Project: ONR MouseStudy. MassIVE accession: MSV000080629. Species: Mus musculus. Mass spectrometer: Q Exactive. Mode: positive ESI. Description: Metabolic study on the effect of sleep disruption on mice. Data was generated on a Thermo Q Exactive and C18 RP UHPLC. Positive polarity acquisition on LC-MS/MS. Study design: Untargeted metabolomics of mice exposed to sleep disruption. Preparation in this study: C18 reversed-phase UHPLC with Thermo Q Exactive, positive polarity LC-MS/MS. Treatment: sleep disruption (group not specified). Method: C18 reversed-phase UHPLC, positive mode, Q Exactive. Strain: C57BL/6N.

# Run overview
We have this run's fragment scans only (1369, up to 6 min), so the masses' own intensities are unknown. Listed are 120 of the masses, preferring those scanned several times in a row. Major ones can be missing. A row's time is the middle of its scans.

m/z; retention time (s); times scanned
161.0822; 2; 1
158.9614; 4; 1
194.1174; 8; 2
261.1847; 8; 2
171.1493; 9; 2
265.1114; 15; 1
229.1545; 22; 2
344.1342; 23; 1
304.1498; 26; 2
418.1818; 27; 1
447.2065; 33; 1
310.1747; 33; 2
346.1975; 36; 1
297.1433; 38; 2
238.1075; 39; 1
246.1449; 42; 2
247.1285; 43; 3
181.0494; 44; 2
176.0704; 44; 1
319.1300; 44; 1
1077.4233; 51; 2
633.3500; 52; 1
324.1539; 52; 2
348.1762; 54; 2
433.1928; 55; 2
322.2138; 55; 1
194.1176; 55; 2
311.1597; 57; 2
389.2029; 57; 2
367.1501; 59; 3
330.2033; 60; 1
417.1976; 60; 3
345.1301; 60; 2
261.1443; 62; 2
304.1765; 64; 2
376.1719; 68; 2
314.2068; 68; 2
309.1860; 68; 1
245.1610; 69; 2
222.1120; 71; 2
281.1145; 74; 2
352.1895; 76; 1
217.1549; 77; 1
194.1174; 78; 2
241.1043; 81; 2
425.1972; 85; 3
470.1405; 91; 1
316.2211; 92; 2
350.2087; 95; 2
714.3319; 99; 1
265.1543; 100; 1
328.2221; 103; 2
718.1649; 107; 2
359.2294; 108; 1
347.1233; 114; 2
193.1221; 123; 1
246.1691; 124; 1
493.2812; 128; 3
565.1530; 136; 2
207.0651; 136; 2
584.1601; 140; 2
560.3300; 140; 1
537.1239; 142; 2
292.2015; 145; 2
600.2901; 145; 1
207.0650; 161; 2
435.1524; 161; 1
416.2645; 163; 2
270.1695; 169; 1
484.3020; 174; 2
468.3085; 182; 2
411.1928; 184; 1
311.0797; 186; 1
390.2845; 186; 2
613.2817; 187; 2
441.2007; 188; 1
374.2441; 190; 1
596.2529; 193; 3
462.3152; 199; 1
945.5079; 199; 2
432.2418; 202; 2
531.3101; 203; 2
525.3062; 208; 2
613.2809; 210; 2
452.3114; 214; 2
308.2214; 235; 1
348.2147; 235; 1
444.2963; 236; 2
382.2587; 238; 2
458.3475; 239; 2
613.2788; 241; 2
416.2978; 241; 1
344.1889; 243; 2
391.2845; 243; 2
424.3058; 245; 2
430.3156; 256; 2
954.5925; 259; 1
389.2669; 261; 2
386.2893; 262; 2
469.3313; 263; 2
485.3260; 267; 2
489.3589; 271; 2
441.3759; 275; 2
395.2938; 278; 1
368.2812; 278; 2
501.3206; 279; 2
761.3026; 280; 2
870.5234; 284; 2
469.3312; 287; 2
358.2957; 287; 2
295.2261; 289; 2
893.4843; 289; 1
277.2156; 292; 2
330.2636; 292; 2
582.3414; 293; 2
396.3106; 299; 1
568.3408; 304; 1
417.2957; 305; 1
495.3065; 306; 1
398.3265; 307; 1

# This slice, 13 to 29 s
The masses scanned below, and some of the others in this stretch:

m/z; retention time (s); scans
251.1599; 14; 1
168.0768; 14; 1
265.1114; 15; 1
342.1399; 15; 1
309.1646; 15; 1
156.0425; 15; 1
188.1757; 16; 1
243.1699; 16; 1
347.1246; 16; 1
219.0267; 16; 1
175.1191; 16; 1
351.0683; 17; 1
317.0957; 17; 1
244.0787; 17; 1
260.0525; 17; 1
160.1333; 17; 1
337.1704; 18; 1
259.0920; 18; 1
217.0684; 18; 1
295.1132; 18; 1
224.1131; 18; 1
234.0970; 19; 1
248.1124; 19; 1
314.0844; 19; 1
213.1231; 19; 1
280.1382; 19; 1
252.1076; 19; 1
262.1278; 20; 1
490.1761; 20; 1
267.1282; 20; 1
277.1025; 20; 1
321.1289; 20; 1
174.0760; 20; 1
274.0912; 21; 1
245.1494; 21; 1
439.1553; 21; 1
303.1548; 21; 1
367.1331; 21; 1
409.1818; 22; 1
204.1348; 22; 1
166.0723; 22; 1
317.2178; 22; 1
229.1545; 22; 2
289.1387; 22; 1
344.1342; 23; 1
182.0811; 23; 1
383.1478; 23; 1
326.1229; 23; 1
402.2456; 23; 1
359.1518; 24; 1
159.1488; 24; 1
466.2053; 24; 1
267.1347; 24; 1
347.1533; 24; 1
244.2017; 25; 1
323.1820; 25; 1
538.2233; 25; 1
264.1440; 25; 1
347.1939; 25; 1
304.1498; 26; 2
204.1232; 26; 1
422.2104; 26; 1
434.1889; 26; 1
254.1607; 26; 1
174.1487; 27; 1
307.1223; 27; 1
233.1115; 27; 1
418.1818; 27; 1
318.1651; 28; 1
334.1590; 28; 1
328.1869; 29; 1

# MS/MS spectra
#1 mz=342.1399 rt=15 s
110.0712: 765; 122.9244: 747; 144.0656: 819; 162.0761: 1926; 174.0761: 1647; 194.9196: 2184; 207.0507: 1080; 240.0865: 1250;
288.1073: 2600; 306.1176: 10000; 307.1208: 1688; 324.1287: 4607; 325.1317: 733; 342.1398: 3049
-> Likely formula C12H23NO10 ([M+H]+, ion C12H24NO10+).
Fragment ions: 144.0656 = C6H10NO3+ | 162.0761 = C6H12NO4+ | 174.0761 = C7H12NO4+ | 207.0507 = C7H11O7+ | 240.0865 = C11H14NO5+ | 288.1073 = C12H18NO7+ (loss of 3 H2O) | 306.1176 = C12H20NO8+ (loss of 2 H2O) | 324.1287 = C12H22NO9+ (loss of H2O) | 342.1398 = C12H24NO10+ (precursor)

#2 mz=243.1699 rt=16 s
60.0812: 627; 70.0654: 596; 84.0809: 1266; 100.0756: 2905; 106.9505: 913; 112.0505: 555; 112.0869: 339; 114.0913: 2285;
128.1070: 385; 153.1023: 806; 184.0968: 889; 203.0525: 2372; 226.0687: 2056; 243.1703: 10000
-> Composition C12H23N2O3+; not identified further.
Fragment ions: 60.0812 = C3H10N+ | 70.0654 = C4H8N+ | 84.0809 = C5H10N+ | 100.0756 = C5H10NO+ | 114.0913 = C6H12NO+ | 128.1070 = C7H14NO+ | 153.1023 = C8H13N2O+ (loss of C4H10O2) | 184.0968 = C9H14NO3+ (loss of C3H9N) | 243.1703 = C12H23N2O3+ (precursor)

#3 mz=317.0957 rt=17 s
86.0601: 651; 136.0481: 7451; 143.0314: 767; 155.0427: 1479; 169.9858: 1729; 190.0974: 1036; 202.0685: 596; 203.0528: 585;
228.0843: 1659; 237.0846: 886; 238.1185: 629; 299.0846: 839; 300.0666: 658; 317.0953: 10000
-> Likely formula C10H18N2O8 ([M+Na]+, ion C10H18N2NaO8+).
Fragment ions: 86.0601 = C4H8NO+ | 143.0314 = C4H8NaO4+ | 155.0427 = C4H8N2NaO3+ | 202.0685 = C6H13NNaO5+ | 203.0528 = C6H12NaO6+ | 228.0843 = C8H15NNaO5+ (loss of C2H3NO3) | 237.0846 = C9H14N2NaO4+ (loss of CH4O4) | 299.0846 = C10H16N2NaO7+ (loss of H2O) | 317.0953 = C10H18N2NaO8+ (precursor)
Candidates for C10H18N2O8 [M+Na]+, with the chance of each: 0.09 NC(=O)CC(NC(C=O)C(O)C(O)C(O)CO)C(=O)O (in silico) | 0.06 NC(=O)CC(NC1OC(CO)C(O)C(O)C1O)C(=O)O | 0.05 NC(=O)CC(N=CC(O)C(O)C(O)C(O)CO)C(=O)O | 0.04 NC(=O)CC(NC1(CO)OC(CO)C(O)C1O)C(=O)O | 0.03 NC(CC(=O)NC1OC(CO)C(O)C(O)C1O)C(=O)O | 0.73 other

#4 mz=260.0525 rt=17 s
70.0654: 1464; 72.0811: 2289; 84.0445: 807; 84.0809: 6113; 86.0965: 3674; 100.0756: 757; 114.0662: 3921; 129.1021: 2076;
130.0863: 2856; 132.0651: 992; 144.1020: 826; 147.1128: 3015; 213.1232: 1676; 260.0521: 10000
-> [M+K]+ of C8H15NO6; a weak lead is N-acetylglucosamine, CC(=O)NC1C(O)OC(CO)C(O)C1O or something close to it. This ion alone may not settle the call.
Fragment ions: 70.0654 = C4H8N+ | 72.0811 = C4H10N+ | 84.0445 = C4H6NO+ | 84.0809 = C5H10N+ | 86.0965 = C5H12N+ | 100.0756 = C5H10NO+ | 130.0863 = C6H12NO2+ | 132.0651 = C5H10NO3+ | 260.0521 = C8H15KNO6+ (precursor)

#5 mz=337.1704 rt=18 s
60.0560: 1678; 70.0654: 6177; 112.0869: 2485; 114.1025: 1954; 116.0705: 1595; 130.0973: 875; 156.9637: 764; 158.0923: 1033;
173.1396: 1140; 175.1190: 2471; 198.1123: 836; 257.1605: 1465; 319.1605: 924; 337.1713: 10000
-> Likely formula C12H24N4O7 ([M+H]+, ion C12H25N4O7+).
Fragment ions: 70.0654 = C4H8N+ | 112.0869 = C5H10N3+ | 114.1025 = C5H12N3+ | 116.0705 = C5H10NO2+ | 130.0973 = C5H12N3O+ | 158.0923 = C6H12N3O2+ | 173.1396 = C7H17N4O+ | 175.1190 = C6H15N4O2+ | 198.1123 = C10H16NO3+ | 257.1605 = C11H21N4O3+ (loss of CH4O4) | 319.1605 = C12H23N4O6+ (loss of H2O) | 337.1713 = C12H25N4O7+ (precursor)
Candidates for C12H24N4O7 [M+H]+, with the chance of each: 0.22 N2-Fructopyranosylarginine, N=C(N)NCCCC(NCC1(O)OCC(O)C(O)C1O)C(=O)O | 0.09 NC(N)=NCCCC(NCC(=O)C(O)C(O)C(O)CO)C(=O)O | 0.05 NC(N)=NCCCC(NC1C(O)OC(CO)C(O)C1O)C(=O)O | 0.64 other

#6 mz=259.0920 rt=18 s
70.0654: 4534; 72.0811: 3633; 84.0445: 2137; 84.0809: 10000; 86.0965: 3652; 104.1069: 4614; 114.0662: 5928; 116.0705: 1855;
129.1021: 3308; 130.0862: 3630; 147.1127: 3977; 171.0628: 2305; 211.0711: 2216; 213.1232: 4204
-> Best ion formula, uncertain: C10H15N2O6+.
Fragment ions: 70.0654 = C4H8N+ | 72.0811 = C4H10N+ | 84.0445 = C4H6NO+ | 84.0809 = C5H10N+ | 86.0965 = C5H12N+ | 129.1021 = C6H13N2O+ | 130.0862 = C6H12NO2+ | 211.0711 = C9H11N2O4+ (loss of CH4O2)

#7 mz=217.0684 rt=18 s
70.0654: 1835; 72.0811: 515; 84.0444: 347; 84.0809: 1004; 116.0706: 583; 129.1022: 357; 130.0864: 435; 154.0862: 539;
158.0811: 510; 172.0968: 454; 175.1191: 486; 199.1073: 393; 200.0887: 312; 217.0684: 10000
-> Low-mass fragments fit 84.0444 C4H6NO+, 70.0654 C4H8N+. Possible markers: 84.0444 (glutamate or glutamine fragment), 70.0654 (proline immonium). No formula scored well. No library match.

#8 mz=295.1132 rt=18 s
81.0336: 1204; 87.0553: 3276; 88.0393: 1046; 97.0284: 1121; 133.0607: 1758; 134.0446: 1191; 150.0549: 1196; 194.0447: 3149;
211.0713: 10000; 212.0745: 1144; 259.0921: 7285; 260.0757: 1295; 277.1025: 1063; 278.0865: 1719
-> Appears at about the same time as scan 3, and the two masses fit one molecule, C10H18N2O8, as [M+Na]+ there and [M+H]+ here. The ion is then C10H19N2O8+.
Fragment ions: 81.0336 = C5H5O+ | 87.0553 = C3H7N2O+ | 88.0393 = C3H6NO2+ | 97.0284 = C5H5O2+ | 133.0607 = C4H9N2O3+ | 134.0446 = C4H8NO4+ | 150.0549 = C8H8NO2+ | 194.0447 = C9H8NO4+ | 211.0713 = C9H11N2O4+ | 259.0921 = C10H15N2O6+ (loss of 2 H2O) | 260.0757 = C10H14NO7+ (loss of H2O + NH3) | 277.1025 = C10H17N2O7+ (loss of H2O) | 278.0865 = C10H16NO8+ (loss of NH3)
Candidates for C10H18N2O8 [M+H]+, with the chance of each: 0.31 Fructose-asparagine, NC(=O)CC(NCC(=O)C(O)C(O)C(O)CO)C(=O)O | 0.04 NC(=O)CC(NCC1(O)OCC(O)C(O)C1O)C(=O)O | 0.04 NC(=O)CC(NC(C=O)C(O)C(O)C(O)CO)C(=O)O (in silico) | 0.61 other

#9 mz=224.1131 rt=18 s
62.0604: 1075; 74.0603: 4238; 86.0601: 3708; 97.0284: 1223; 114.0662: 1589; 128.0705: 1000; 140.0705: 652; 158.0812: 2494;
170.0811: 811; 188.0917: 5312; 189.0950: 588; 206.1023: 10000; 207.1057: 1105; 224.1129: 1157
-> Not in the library, but it fragments like a known compound (CC(NC(C=O)C(O)C(O)C(O)CO)C(O)O) offset by -30.0106 = -CH2O. (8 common, 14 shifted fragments) Ion C8H18NO6+, neutral C8H17NO6. The link is tentative.
Fragment ions: 62.0604 = C2H8NO+ | 74.0603 = C3H8NO+ | 86.0601 = C4H8NO+ | 97.0284 = C5H5O2+ | 128.0705 = C6H10NO2+ | 140.0705 = C7H10NO2+ | 158.0812 = C7H12NO3+ | 170.0811 = C8H12NO3+ (loss of 3 H2O) | 188.0917 = C8H14NO4+ (loss of 2 H2O) | 206.1023 = C8H16NO5+ (loss of H2O) | 224.1129 = C8H18NO6+ (precursor)

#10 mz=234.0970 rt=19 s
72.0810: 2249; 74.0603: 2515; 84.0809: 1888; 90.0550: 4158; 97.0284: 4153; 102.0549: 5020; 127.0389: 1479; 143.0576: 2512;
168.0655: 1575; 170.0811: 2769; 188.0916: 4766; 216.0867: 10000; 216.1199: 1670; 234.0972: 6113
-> Composition C9H16NO6+; not identified further. Likely class: Carboxylic acids and derivatives.
Fragment ions: 72.0810 = C4H10N+ | 74.0603 = C3H8NO+ | 84.0809 = C5H10N+ | 90.0550 = C3H8NO2+ | 97.0284 = C5H5O2+ | 102.0549 = C4H8NO2+ | 127.0389 = C6H7O3+ | 168.0655 = C8H10NO3+ | 170.0811 = C8H12NO3+ (loss of CH2O2 + H2O) | 188.0916 = C8H14NO4+ (loss of CH2O2) | 216.0867 = C9H14NO5+ (loss of H2O) | 234.0972 = C9H16NO6+ (precursor)

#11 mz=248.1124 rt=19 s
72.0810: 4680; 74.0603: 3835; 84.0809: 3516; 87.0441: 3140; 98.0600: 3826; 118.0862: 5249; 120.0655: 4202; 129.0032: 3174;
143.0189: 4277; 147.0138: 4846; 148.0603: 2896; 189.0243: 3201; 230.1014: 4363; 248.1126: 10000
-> Likely formula C10H17NO6 ([M+H]+, ion C10H18NO6+).
Fragment ions: 72.0810 = C4H10N+ | 74.0603 = C3H8NO+ | 84.0809 = C5H10N+ | 87.0441 = C4H7O2+ | 98.0600 = C5H8NO+ | 118.0862 = C5H12NO2+ | 120.0655 = C4H10NO3+ | 148.0603 = C5H10NO4+ | 230.1014 = C10H16NO5+ (loss of H2O) | 248.1126 = C10H18NO6+ (precursor)

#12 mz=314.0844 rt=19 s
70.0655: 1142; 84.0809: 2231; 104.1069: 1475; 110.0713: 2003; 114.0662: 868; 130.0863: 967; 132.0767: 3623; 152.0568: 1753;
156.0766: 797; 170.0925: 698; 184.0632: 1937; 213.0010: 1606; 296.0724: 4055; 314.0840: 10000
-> Best ion formula, uncertain: C11H17NNaO8+. This ion alone may not settle the call.
Fragment ions: 70.0655 = C4H8N+ | 84.0809 = C5H10N+ | 104.1069 = C5H14NO+ | 130.0863 = C6H12NO2+ | 213.0010 = C6H6NaO7+ | 296.0724 = C11H15NNaO7+ (loss of H2O) | 314.0840 = C11H17NNaO8+ (precursor)

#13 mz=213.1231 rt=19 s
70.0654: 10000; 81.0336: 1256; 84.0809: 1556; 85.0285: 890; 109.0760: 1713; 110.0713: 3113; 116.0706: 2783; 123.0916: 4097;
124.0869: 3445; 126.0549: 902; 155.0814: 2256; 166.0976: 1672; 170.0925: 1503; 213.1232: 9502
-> Likely formula C10H16N2O3 ([M+H]+, ion C10H17N2O3+). Likely class: Carboxylic acids and derivatives. A better scan would help confirm this.
Fragment ions: 70.0654 = C4H8N+ | 81.0336 = C5H5O+ | 84.0809 = C5H10N+ | 85.0285 = C4H5O2+ | 109.0760 = C6H9N2+ | 116.0706 = C5H10NO2+ (loss of C5H7NO) | 123.0916 = C7H11N2+ (loss of C3H6O3) | 126.0549 = C6H8NO2+ (loss of C4H9NO) | 155.0814 = C7H11N2O2+ (loss of C3H6O) | 213.1232 = C10H17N2O3+ (precursor)

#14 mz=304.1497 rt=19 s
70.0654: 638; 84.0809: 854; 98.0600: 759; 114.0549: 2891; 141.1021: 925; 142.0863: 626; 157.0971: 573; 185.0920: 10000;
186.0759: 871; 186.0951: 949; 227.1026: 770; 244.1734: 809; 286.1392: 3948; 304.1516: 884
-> [M+H]+ of C12H21N3O6, probably Nicotianamine, NC(CCNC(CCN1CCC1C(=O)O)C(=O)O)C(=O)O. Likely class: Carboxylic acids and derivatives.
Fragment ions: 70.0654 = C4H8N+ | 84.0809 = C5H10N+ | 98.0600 = C5H8NO+ | 114.0549 = C5H8NO2+ | 141.1021 = C7H13N2O+ | 142.0863 = C7H12NO2+ | 157.0971 = C7H13N2O2+ | 185.0920 = C8H13N2O3+ | 186.0759 = C8H12NO4+ | 227.1026 = C10H15N2O4+ (loss of C2H7NO2) | 286.1392 = C12H20N3O5+ (loss of H2O) | 304.1516 = C12H22N3O6+ (precursor)
Candidates for C12H21N3O6 [M+H]+, with the chance of each: 0.73 Nicotianamine, NC(CCNC(CCN1CCC1C(=O)O)C(=O)O)C(=O)O | 0.27 other

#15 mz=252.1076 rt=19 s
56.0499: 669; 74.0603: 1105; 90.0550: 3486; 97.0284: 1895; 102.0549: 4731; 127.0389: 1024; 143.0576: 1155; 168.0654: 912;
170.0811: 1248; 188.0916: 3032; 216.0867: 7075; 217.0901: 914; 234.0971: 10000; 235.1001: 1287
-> Likely formula C9H17NO7 ([M+H]+, ion C9H18NO7+). Likely class: Carboxylic acids and derivatives.
Fragment ions: 56.0499 = C3H6N+ | 74.0603 = C3H8NO+ | 90.0550 = C3H8NO2+ | 97.0284 = C5H5O2+ | 102.0549 = C4H8NO2+ | 127.0389 = C6H7O3+ | 168.0654 = C8H10NO3+ | 170.0811 = C8H12NO3+ | 188.0916 = C8H14NO4+ (loss of CH2O2 + H2O) | 216.0867 = C9H14NO5+ (loss of 2 H2O) | 234.0971 = C9H16NO6+ (loss of H2O)
Candidates for C9H17NO7 [M+H]+, with the chance of each: 0.17 N-(1-Deoxy-1-fructosyl)alanine, CC(NCC1(O)OC(CO)C(O)C1O)C(=O)O | 0.11 N-(1-deoxy-fructopyranos-1-yl)-alanine betaine, CC(NCC1(O)OCC(O)C(O)C1O)C(=O)O | 0.06 CC(NCC(=O)C(O)C(O)C(O)CO)C(=O)O | 0.04 CC(NC(C=O)C(O)C(O)C(O)CO)C(=O)O | 0.04 CC(NC1(CO)OCC(O)C(O)C1O)C(=O)O | 0.58 other

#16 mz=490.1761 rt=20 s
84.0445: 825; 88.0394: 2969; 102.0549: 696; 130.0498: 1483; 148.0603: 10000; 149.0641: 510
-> Likely magnesium adduct ion: MgC17H30N4O11+.

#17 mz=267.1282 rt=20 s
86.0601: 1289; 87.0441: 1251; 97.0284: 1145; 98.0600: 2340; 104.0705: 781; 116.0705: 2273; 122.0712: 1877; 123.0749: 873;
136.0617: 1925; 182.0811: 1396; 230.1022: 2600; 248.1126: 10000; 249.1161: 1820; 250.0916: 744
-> Low-mass fragments fit 104.0705 C4H10NO2+, 86.0601 C4H8NO+. Tentative formulas, best first: C8H19N4O6+, score 0.22. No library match.

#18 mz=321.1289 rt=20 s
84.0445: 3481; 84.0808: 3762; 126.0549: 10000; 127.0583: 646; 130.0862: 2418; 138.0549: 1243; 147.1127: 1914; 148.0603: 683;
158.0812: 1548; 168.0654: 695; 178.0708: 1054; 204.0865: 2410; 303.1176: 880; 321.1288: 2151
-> Likely formula C12H20N2O8 ([M+H]+, ion C12H21N2O8+).
Fragment ions: 84.0445 = C4H6NO+ | 84.0808 = C5H10N+ | 126.0549 = C6H8NO2+ | 130.0862 = C6H12NO2+ | 138.0549 = C7H8NO2+ | 147.1127 = C6H15N2O2+ | 148.0603 = C5H10NO4+ | 158.0812 = C7H12NO3+ | 168.0654 = C8H10NO3+ | 178.0708 = C6H12NO5+ | 204.0865 = C8H14NO5+ | 303.1176 = C12H19N2O7+ (loss of H2O) | 321.1288 = C12H21N2O8+ (precursor)

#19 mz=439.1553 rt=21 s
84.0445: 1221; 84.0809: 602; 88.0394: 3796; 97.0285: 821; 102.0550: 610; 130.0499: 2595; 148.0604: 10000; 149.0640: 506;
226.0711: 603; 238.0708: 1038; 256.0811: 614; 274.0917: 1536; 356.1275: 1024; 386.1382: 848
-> Best ion formula, uncertain: C16H27N2O12+.
Fragment ions: 84.0445 = C4H6NO+ | 84.0809 = C5H10N+ | 88.0394 = C3H6NO2+ | 97.0285 = C5H5O2+ | 102.0550 = C4H8NO2+ | 130.0499 = C5H8NO3+ | 148.0604 = C5H10NO4+ | 226.0711 = C10H12NO5+ | 238.0708 = C11H12NO5+ | 256.0811 = C11H14NO6+ | 274.0917 = C11H16NO7+

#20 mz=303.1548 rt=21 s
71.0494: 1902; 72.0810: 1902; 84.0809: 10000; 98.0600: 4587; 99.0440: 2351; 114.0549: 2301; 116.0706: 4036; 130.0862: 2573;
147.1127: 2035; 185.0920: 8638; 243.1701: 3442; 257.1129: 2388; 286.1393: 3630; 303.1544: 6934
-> Best ion formula, uncertain: C13H23N2O6+. The call may need more than this one scan.
Fragment ions: 71.0494 = C4H7O+ | 72.0810 = C4H10N+ | 84.0809 = C5H10N+ | 98.0600 = C5H8NO+ | 99.0440 = C5H7O2+ | 114.0549 = C5H8NO2+ | 116.0706 = C5H10NO2+ | 130.0862 = C6H12NO2+ | 147.1127 = C6H15N2O2+ | 185.0920 = C8H13N2O3+ | 257.1129 = C11H17N2O5+ (loss of C2H6O) | 303.1544 = C13H23N2O6+ (precursor)

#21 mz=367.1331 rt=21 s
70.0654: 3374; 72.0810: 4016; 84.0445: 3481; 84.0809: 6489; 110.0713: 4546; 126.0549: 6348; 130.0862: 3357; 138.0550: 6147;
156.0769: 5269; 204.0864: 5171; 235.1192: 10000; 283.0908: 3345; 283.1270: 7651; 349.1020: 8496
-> Low-mass fragments fit 84.0809 C5H10N+, 84.0445 C4H6NO+, 72.0810 C4H10N+, 70.0654 C4H8N+. Possible markers: 84.0809 (lysine or pipecolate immonium), 84.0445 (glutamate or glutamine fragment), 70.0654 (proline immonium). No formula scored well. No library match.

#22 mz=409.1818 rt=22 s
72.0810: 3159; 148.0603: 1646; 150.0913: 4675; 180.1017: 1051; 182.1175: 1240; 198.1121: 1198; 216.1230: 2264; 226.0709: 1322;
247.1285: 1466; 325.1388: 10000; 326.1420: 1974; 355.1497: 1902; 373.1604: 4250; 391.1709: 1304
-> Likely formula C16H28N2O10 ([M+H]+, ion C16H29N2O10+).
Fragment ions: 72.0810 = C4H10N+ | 148.0603 = C5H10NO4+ | 150.0913 = C9H12NO+ | 180.1017 = C10H14NO2+ | 182.1175 = C10H16NO2+ | 198.1121 = C10H16NO3+ | 216.1230 = C10H18NO4+ | 247.1285 = C10H19N2O5+ | 325.1388 = C15H21N2O6+ | 355.1497 = C16H23N2O7+ (loss of 3 H2O) | 373.1604 = C16H25N2O8+ (loss of 2 H2O) | 391.1709 = C16H27N2O9+ (loss of H2O)
Candidates for C16H28N2O10 [M+H]+, with the chance of each: 0.11 N-(1-deoxyfructos-1-yl)-valyl-glutamate, CC(C)C(NCC1(O)OCC(O)C(O)C1O)C(=O)NC(CCC(=O)O)C(=O)O | 0.03 N-(1-deoxyfructos-1-yl)-isoleucyl-aspartate, CCC(C)C(NCC1(O)OCC(O)C(O)C1O)C(=O)NC(CC(=O)O)C(=O)O | 0.03 CC(C)C(NCC(=O)C(O)C(O)C(O)CO)C(=O)NC(CCC(=O)O)C(=O)O (in silico) | 0.83 other

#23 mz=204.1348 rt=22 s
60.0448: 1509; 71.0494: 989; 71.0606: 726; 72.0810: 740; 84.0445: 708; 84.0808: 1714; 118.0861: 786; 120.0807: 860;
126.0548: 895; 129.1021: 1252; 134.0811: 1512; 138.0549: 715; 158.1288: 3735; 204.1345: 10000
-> Likely formula C8H17N3O3 ([M+H]+, ion C8H18N3O3+).
Fragment ions: 60.0448 = C2H6NO+ | 71.0494 = C4H7O+ | 71.0606 = C3H7N2+ | 72.0810 = C4H10N+ | 84.0445 = C4H6NO+ | 84.0808 = C5H10N+ | 118.0861 = C5H12NO2+ (loss of C3H6N2O) | 126.0548 = C6H8NO2+ | 129.1021 = C6H13N2O+ (loss of C2H5NO2) | 134.0811 = C5H12NO3+ (loss of C3H6N2) | 158.1288 = C7H16N3O+ (loss of CH2O2) | 204.1345 = C8H18N3O3+ (precursor)
Candidates for C8H17N3O3 [M+H]+, with the chance of each: 0.15 CN=C(NC)NCCCC(O)C(=O)O (in silico) | 0.85 other

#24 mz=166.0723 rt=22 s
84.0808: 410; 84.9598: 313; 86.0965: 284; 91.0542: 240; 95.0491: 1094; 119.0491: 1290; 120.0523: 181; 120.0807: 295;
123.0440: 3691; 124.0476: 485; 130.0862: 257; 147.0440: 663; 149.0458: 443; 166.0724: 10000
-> Best ion formula, uncertain: C6H8N5O+.

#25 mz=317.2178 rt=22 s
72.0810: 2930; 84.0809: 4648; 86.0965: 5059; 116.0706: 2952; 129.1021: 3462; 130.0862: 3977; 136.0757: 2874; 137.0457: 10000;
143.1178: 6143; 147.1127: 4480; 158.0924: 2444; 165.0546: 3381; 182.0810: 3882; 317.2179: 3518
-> Likely formula C14H28N4O4 ([M+H]+, ion C14H29N4O4+). Likely class: Polypeptides.
Fragment ions: 72.0810 = C4H10N+ | 84.0809 = C5H10N+ | 86.0965 = C5H12N+ | 116.0706 = C5H10NO2+ | 129.1021 = C6H13N2O+ | 130.0862 = C6H12NO2+ | 136.0757 = C8H10NO+ | 137.0457 = C5H5N4O+ | 143.1178 = C7H15N2O+ | 147.1127 = C6H15N2O2+ | 158.0924 = C6H12N3O2+ | 165.0546 = C9H9O3+ | 317.2179 = C14H29N4O4+ (precursor)
Candidates for C14H28N4O4 [M+H]+, with the chance of each: 0.06 glycylisoleucyllysine, CCC(C)C(NC(=O)CN)C(=O)NC(CCCCN)C(=O)O | 0.03 leucylglycyllysine, CC(C)CC(N)C(=O)NCC(=O)NC(CCCCN)C(=O)O | 0.03 isoleucylglycyllysine, CCC(C)C(N)C(=O)NCC(=O)NC(CCCCN)C(=O)O | 0.88 other

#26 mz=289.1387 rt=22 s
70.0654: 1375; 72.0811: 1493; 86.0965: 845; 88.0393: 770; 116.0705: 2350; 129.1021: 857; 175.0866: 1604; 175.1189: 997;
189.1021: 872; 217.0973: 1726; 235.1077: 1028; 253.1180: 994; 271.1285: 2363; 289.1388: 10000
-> Best ion formula, uncertain: C12H21N2O6+. Likely class: Diazines. A better scan would help confirm this.
Fragment ions: 70.0654 = C4H8N+ | 72.0811 = C4H10N+ | 86.0965 = C5H12N+ | 88.0393 = C3H6NO2+ | 116.0705 = C5H10NO2+ | 129.1021 = C6H13N2O+ | 175.0866 = C10H11N2O+ | 189.1021 = C11H13N2O+ | 217.0973 = C12H13N2O2+ | 235.1077 = C12H15N2O3+ (loss of 3 H2O) | 253.1180 = C12H17N2O4+ (loss of 2 H2O) | 271.1285 = C12H19N2O5+ (loss of H2O) | 289.1388 = C12H21N2O6+ (precursor)

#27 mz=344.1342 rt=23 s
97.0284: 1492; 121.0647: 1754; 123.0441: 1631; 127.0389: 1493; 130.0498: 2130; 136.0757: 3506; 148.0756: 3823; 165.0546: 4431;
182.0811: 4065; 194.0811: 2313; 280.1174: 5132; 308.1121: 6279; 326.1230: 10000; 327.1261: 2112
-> Likely formula C15H21NO8 ([M+H]+, ion C15H22NO8+). Likely class: Carboxylic acids and derivatives.
Fragment ions: 97.0284 = C5H5O2+ | 121.0647 = C8H9O+ | 123.0441 = C7H7O2+ | 127.0389 = C6H7O3+ | 130.0498 = C5H8NO3+ | 136.0757 = C8H10NO+ | 148.0756 = C9H10NO+ | 165.0546 = C9H9O3+ | 182.0811 = C9H12NO3+ | 194.0811 = C10H12NO3+ | 280.1174 = C14H18NO5+ (loss of CH2O2 + H2O) | 308.1121 = C15H18NO6+ (loss of 2 H2O) | 326.1230 = C15H20NO7+ (loss of H2O)
Candidates for C15H21NO8 [M+H]+, with the chance of each: 0.18 N-(1-deoxy-fructopyranos-1-yl)-tyrosine betaine, O=C(O)C(Cc1ccc(O)cc1)NCC1(O)OCC(O)C(O)C1O | 0.17 N-Fructosyl tyrosine, O=C(O)C(Cc1ccc(O)cc1)NCC1(O)OC(CO)C(O)C1O | 0.03 O=C(O)C(Cc1ccc(O)cc1)NCC(=O)C(O)C(O)C(O)CO | 0.62 other

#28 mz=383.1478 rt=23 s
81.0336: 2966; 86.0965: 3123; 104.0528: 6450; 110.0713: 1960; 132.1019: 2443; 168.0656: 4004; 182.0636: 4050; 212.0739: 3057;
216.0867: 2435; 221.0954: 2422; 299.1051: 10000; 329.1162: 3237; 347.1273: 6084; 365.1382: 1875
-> Likely formula C14H26N2O8S ([M+H]+, ion C14H27N2O8S+).
Fragment ions: 81.0336 = C5H5O+ | 86.0965 = C5H12N+ | 104.0528 = C4H10NS+ | 132.1019 = C6H14NO2+ | 168.0656 = C8H10NO3+ | 182.0636 = C9H12NOS+ | 216.0867 = C9H14NO5+ | 221.0954 = C8H17N2O3S+ | 299.1051 = C13H19N2O4S+ | 329.1162 = C14H21N2O5S+ (loss of 3 H2O) | 347.1273 = C14H23N2O6S+ (loss of 2 H2O) | 365.1382 = C14H25N2O7S+ (loss of H2O)
Candidates for C14H26N2O8S [M+H]+, with the chance of each: 0.15 CSCCC(NCC(=O)C(O)C(O)C(O)CO)C(=O)NC(C)C(=O)O (in silico) | 0.85 other

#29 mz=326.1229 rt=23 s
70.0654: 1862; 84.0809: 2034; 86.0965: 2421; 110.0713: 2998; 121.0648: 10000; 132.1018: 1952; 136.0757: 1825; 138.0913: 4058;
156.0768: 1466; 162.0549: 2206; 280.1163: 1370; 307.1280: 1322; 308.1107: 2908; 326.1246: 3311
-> Elutes with scan 27, and together they fit one molecule, C15H21NO8, as [M+H]+ there and [M+H-H2O]+ here. The ion is then C15H20NO7+.
Fragment ions: 70.0654 = C4H8N+ | 84.0809 = C5H10N+ | 86.0965 = C5H12N+ | 121.0648 = C8H9O+ | 132.1018 = C6H14NO2+ | 136.0757 = C8H10NO+ | 138.0913 = C8H12NO+ | 162.0549 = C9H8NO2+ | 280.1163 = C14H18NO5+ (loss of CH2O2) | 308.1107 = C15H18NO6+ (loss of H2O) | 326.1246 = C15H20NO7+ (precursor)

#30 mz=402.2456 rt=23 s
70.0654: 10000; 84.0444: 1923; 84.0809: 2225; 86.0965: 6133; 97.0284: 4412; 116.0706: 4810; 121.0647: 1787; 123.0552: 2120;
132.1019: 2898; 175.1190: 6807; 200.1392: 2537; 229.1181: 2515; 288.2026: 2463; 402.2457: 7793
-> Likely formula C16H31N7O5 ([M+H]+, ion C16H32N7O5+). Likely class: Polypeptides. A better scan would help confirm this.
Fragment ions: 70.0654 = C4H8N+ | 84.0444 = C4H6NO+ | 84.0809 = C5H10N+ | 86.0965 = C5H12N+ | 97.0284 = C5H5O2+ | 116.0706 = C5H10NO2+ | 121.0647 = C8H9O+ | 123.0552 = C6H7N2O+ | 132.1019 = C6H14NO2+ | 175.1190 = C6H15N4O2+ | 200.1392 = C9H18N3O2+ | 229.1181 = C10H17N2O4+ | 288.2026 = C12H26N5O3+ | 402.2457 = C16H32N7O5+ (precursor)
Candidates for C16H31N7O5 [M+H]+, with the chance of each: 0.08 Asn-Leu-Arg, CC(C)CC(NC(=O)C(N)CC(N)=O)C(=O)NC(CCCN=C(N)N)C(=O)O | 0.05 asparagylisoleucylarginine, CCC(C)C(NC(=O)C(N)CC(N)=O)C(=O)NC(CCCN=C(N)N)C(=O)O | 0.87 other

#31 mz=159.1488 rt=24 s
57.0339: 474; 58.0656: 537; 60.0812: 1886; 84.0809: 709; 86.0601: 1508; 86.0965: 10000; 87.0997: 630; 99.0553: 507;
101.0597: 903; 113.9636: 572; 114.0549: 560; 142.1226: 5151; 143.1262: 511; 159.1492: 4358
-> Formula C8H18N2O, ion [M+H]+. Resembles C3:0 Cadaverine (CCC(=O)NCCCCCN) but not peak for peak; possibly an isomer.
Fragment ions: 57.0339 = C3H5O+ | 60.0812 = C3H10N+ (loss of C5H9NO) | 84.0809 = C5H10N+ (loss of C3H9NO) | 86.0601 = C4H8NO+ (loss of C4H11N) | 86.0965 = C5H12N+ (loss of C3H7NO) | 142.1226 = C8H16NO+ (loss of NH3) | 159.1492 = C8H19N2O+ (precursor)

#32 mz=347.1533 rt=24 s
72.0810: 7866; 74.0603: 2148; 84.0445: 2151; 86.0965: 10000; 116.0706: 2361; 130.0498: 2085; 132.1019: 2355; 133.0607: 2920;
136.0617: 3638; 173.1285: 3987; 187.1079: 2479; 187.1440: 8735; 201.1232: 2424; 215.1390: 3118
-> Low-mass fragments fit 130.0498 C5H8NO3+, 116.0706 C5H10NO2+, 86.0965 C5H12N+, 84.0445 C4H6NO+, 74.0603 C3H8NO+, 72.0810 C4H10N+. Possible markers: 86.0965 (leucine or isoleucine immonium), 84.0445 (glutamate or glutamine fragment). No formula scored well. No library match.

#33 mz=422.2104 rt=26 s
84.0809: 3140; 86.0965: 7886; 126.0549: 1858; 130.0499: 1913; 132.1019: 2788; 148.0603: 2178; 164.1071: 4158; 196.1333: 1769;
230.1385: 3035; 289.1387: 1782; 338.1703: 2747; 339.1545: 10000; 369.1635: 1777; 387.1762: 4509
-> Tentative formulas, best first: C21H32N3O4S+, score 0.67; C17H32N3O9+, score 0.16. If right, neutral C21H31N3O4S, [M+H]+. If C21H32N3O4S+: fragments: 387.1762 C21H27N2O3S+, 369.1635 C21H25N2O2S+, 339.1545 C20H23N2OS+, 338.1703 C20H24N3S+, 289.1387 C16H21N2OS+, 230.1385 C11H20NO4+, 196.1333 C11H18NO2+, 164.1071 C10H14NO+, 148.0603 C5H10NO4+, 132.1019 C6H14NO2+, 130.0499 C5H8NO3+, 126.0549 C6H8NO2+, 86.0965 C5H12N+, 84.0809 C5H10N+. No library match.

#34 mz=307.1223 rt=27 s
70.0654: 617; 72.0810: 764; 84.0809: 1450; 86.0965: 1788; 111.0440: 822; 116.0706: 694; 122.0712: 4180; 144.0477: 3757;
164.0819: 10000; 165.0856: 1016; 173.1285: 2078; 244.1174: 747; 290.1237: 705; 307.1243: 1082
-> Likely formula C14H19N4O2S ([M]+, ion C14H19N4O2S+).
Fragment ions: 70.0654 = C4H8N+ | 72.0810 = C4H10N+ | 84.0809 = C5H10N+ | 86.0965 = C5H12N+ | 111.0440 = C6H7O2+ | 116.0706 = C5H10NO2+ | 122.0712 = C6H8N3+ | 144.0477 = C6H10NOS+ | 164.0819 = C8H10N3O+ | 307.1243 = C14H19N4O2S+ (precursor)
Candidates for C14H19N4O2S [M]+, with the chance of each: 0.16 CC(=O)Nc1nc(C)ncc1C[n+]1csc(CCO)c1C (in silico) | 0.08 CC(=O)OCCc1sc[n+](Cc2cnc(C)nc2N)c1C | 0.05 CC(=O)Nc1ccc(C[n+]2csc(CCO)c2C)c(N)n1 | 0.71 other

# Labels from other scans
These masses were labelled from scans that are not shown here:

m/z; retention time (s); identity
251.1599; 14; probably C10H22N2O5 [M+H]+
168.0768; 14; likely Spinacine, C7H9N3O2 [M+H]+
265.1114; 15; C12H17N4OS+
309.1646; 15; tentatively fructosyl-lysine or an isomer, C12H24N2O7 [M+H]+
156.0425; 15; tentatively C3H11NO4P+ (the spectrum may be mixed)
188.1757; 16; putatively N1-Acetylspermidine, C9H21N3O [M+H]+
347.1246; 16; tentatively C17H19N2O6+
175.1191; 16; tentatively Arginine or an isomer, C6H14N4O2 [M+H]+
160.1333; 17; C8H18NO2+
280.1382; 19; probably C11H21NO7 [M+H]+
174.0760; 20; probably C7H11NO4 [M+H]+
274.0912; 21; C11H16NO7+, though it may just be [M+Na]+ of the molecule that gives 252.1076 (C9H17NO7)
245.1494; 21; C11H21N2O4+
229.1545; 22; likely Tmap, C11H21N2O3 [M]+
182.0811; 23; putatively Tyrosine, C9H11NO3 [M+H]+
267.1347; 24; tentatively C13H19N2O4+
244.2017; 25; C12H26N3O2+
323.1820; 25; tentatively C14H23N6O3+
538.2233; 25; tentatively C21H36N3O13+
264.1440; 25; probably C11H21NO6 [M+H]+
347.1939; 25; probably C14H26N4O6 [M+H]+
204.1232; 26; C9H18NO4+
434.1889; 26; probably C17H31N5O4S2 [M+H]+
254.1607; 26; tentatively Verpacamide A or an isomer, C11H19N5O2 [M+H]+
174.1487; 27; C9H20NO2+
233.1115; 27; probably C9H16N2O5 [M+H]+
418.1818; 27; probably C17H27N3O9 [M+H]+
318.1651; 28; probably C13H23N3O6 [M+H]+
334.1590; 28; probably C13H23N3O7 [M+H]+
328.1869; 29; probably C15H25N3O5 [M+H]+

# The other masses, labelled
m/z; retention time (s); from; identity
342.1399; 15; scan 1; probably C12H23NO10 [M+H]+
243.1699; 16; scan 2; C12H23N2O3+
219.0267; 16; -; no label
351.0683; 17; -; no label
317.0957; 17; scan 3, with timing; probably [M+Na]+ of the molecule that gives 295.1132 (C10H18N2O8)
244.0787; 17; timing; probably [M+Na]+ of the molecule that gives 260.0525 (tentatively N-acetylglucosamine or an isomer)
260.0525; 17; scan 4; tentatively N-acetylglucosamine or an isomer, C8H15NO6 [M+K]+
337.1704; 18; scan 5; probably C12H24N4O7 [M+H]+
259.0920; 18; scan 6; tentatively C10H15N2O6+
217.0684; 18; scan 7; no label
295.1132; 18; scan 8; probably C10H18N2O8 [M+H]+
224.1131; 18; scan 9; C8H18NO6+
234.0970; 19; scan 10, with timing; probably [M+H-H2O]+ of the molecule that gives 252.1076 (C9H17NO7)
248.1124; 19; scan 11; probably C10H17NO6 [M+H]+
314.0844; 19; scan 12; tentatively C11H17NNaO8+
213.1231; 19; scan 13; probably C10H16N2O3 [M+H]+
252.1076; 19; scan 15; probably C9H17NO7 [M+H]+
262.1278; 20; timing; probably [M+H-H2O]+ of the molecule that gives 280.1382 (C11H21NO7)
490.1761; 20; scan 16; probably a magnesium adduct ion
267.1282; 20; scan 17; no label
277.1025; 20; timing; probably [M+H-H2O]+ of the molecule that gives 295.1132 (C10H18N2O8)
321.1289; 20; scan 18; probably C12H20N2O8 [M+H]+
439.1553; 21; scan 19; tentatively C16H27N2O12+
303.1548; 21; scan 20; tentatively C13H23N2O6+
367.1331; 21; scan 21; no label
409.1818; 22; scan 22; probably C16H28N2O10 [M+H]+
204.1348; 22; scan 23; probably C8H17N3O3 [M+H]+
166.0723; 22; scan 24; tentatively C6H8N5O+
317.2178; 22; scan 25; probably C14H28N4O4 [M+H]+
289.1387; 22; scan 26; tentatively C12H21N2O6+
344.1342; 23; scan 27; probably C15H21NO8 [M+H]+
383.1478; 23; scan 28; probably C14H26N2O8S [M+H]+
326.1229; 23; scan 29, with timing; probably [M+H-H2O]+ of the molecule that gives 344.1342 (C15H21NO8)
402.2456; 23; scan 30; probably C16H31N7O5 [M+H]+
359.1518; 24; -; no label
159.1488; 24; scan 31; tentatively C3:0 Cadaverine or an isomer, C8H18N2O [M+H]+
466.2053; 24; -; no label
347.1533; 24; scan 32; no label
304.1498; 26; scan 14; likely Nicotianamine, C12H21N3O6 [M+H]+
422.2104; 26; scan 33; no label
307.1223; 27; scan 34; probably C14H19N4O2S [M]+

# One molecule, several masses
- At 17 s, 2 masses probably come from one molecule, tentatively N-acetylglucosamine or an isomer (C8H15NO6): 260.0525 [M+K]+ and 244.0787 [M+Na]+.
- At 18 s, 3 masses probably come from one molecule, C10H18N2O8: 295.1132 [M+H]+, 317.0957 [M+Na]+ and 277.1025 [M+H-H2O]+.
- At 19 s, 2 masses probably come from one molecule, C11H21NO7: 280.1382 [M+H]+ and 262.1278 [M+H-H2O]+.
- At 19 s, 2 masses probably come from one molecule, C9H17NO7: 252.1076 [M+H]+ and 234.0970 [M+H-H2O]+.
- At 23 s, 2 masses probably come from one molecule, C15H21NO8: 344.1342 [M+H]+ and 326.1229 [M+H-H2O]+.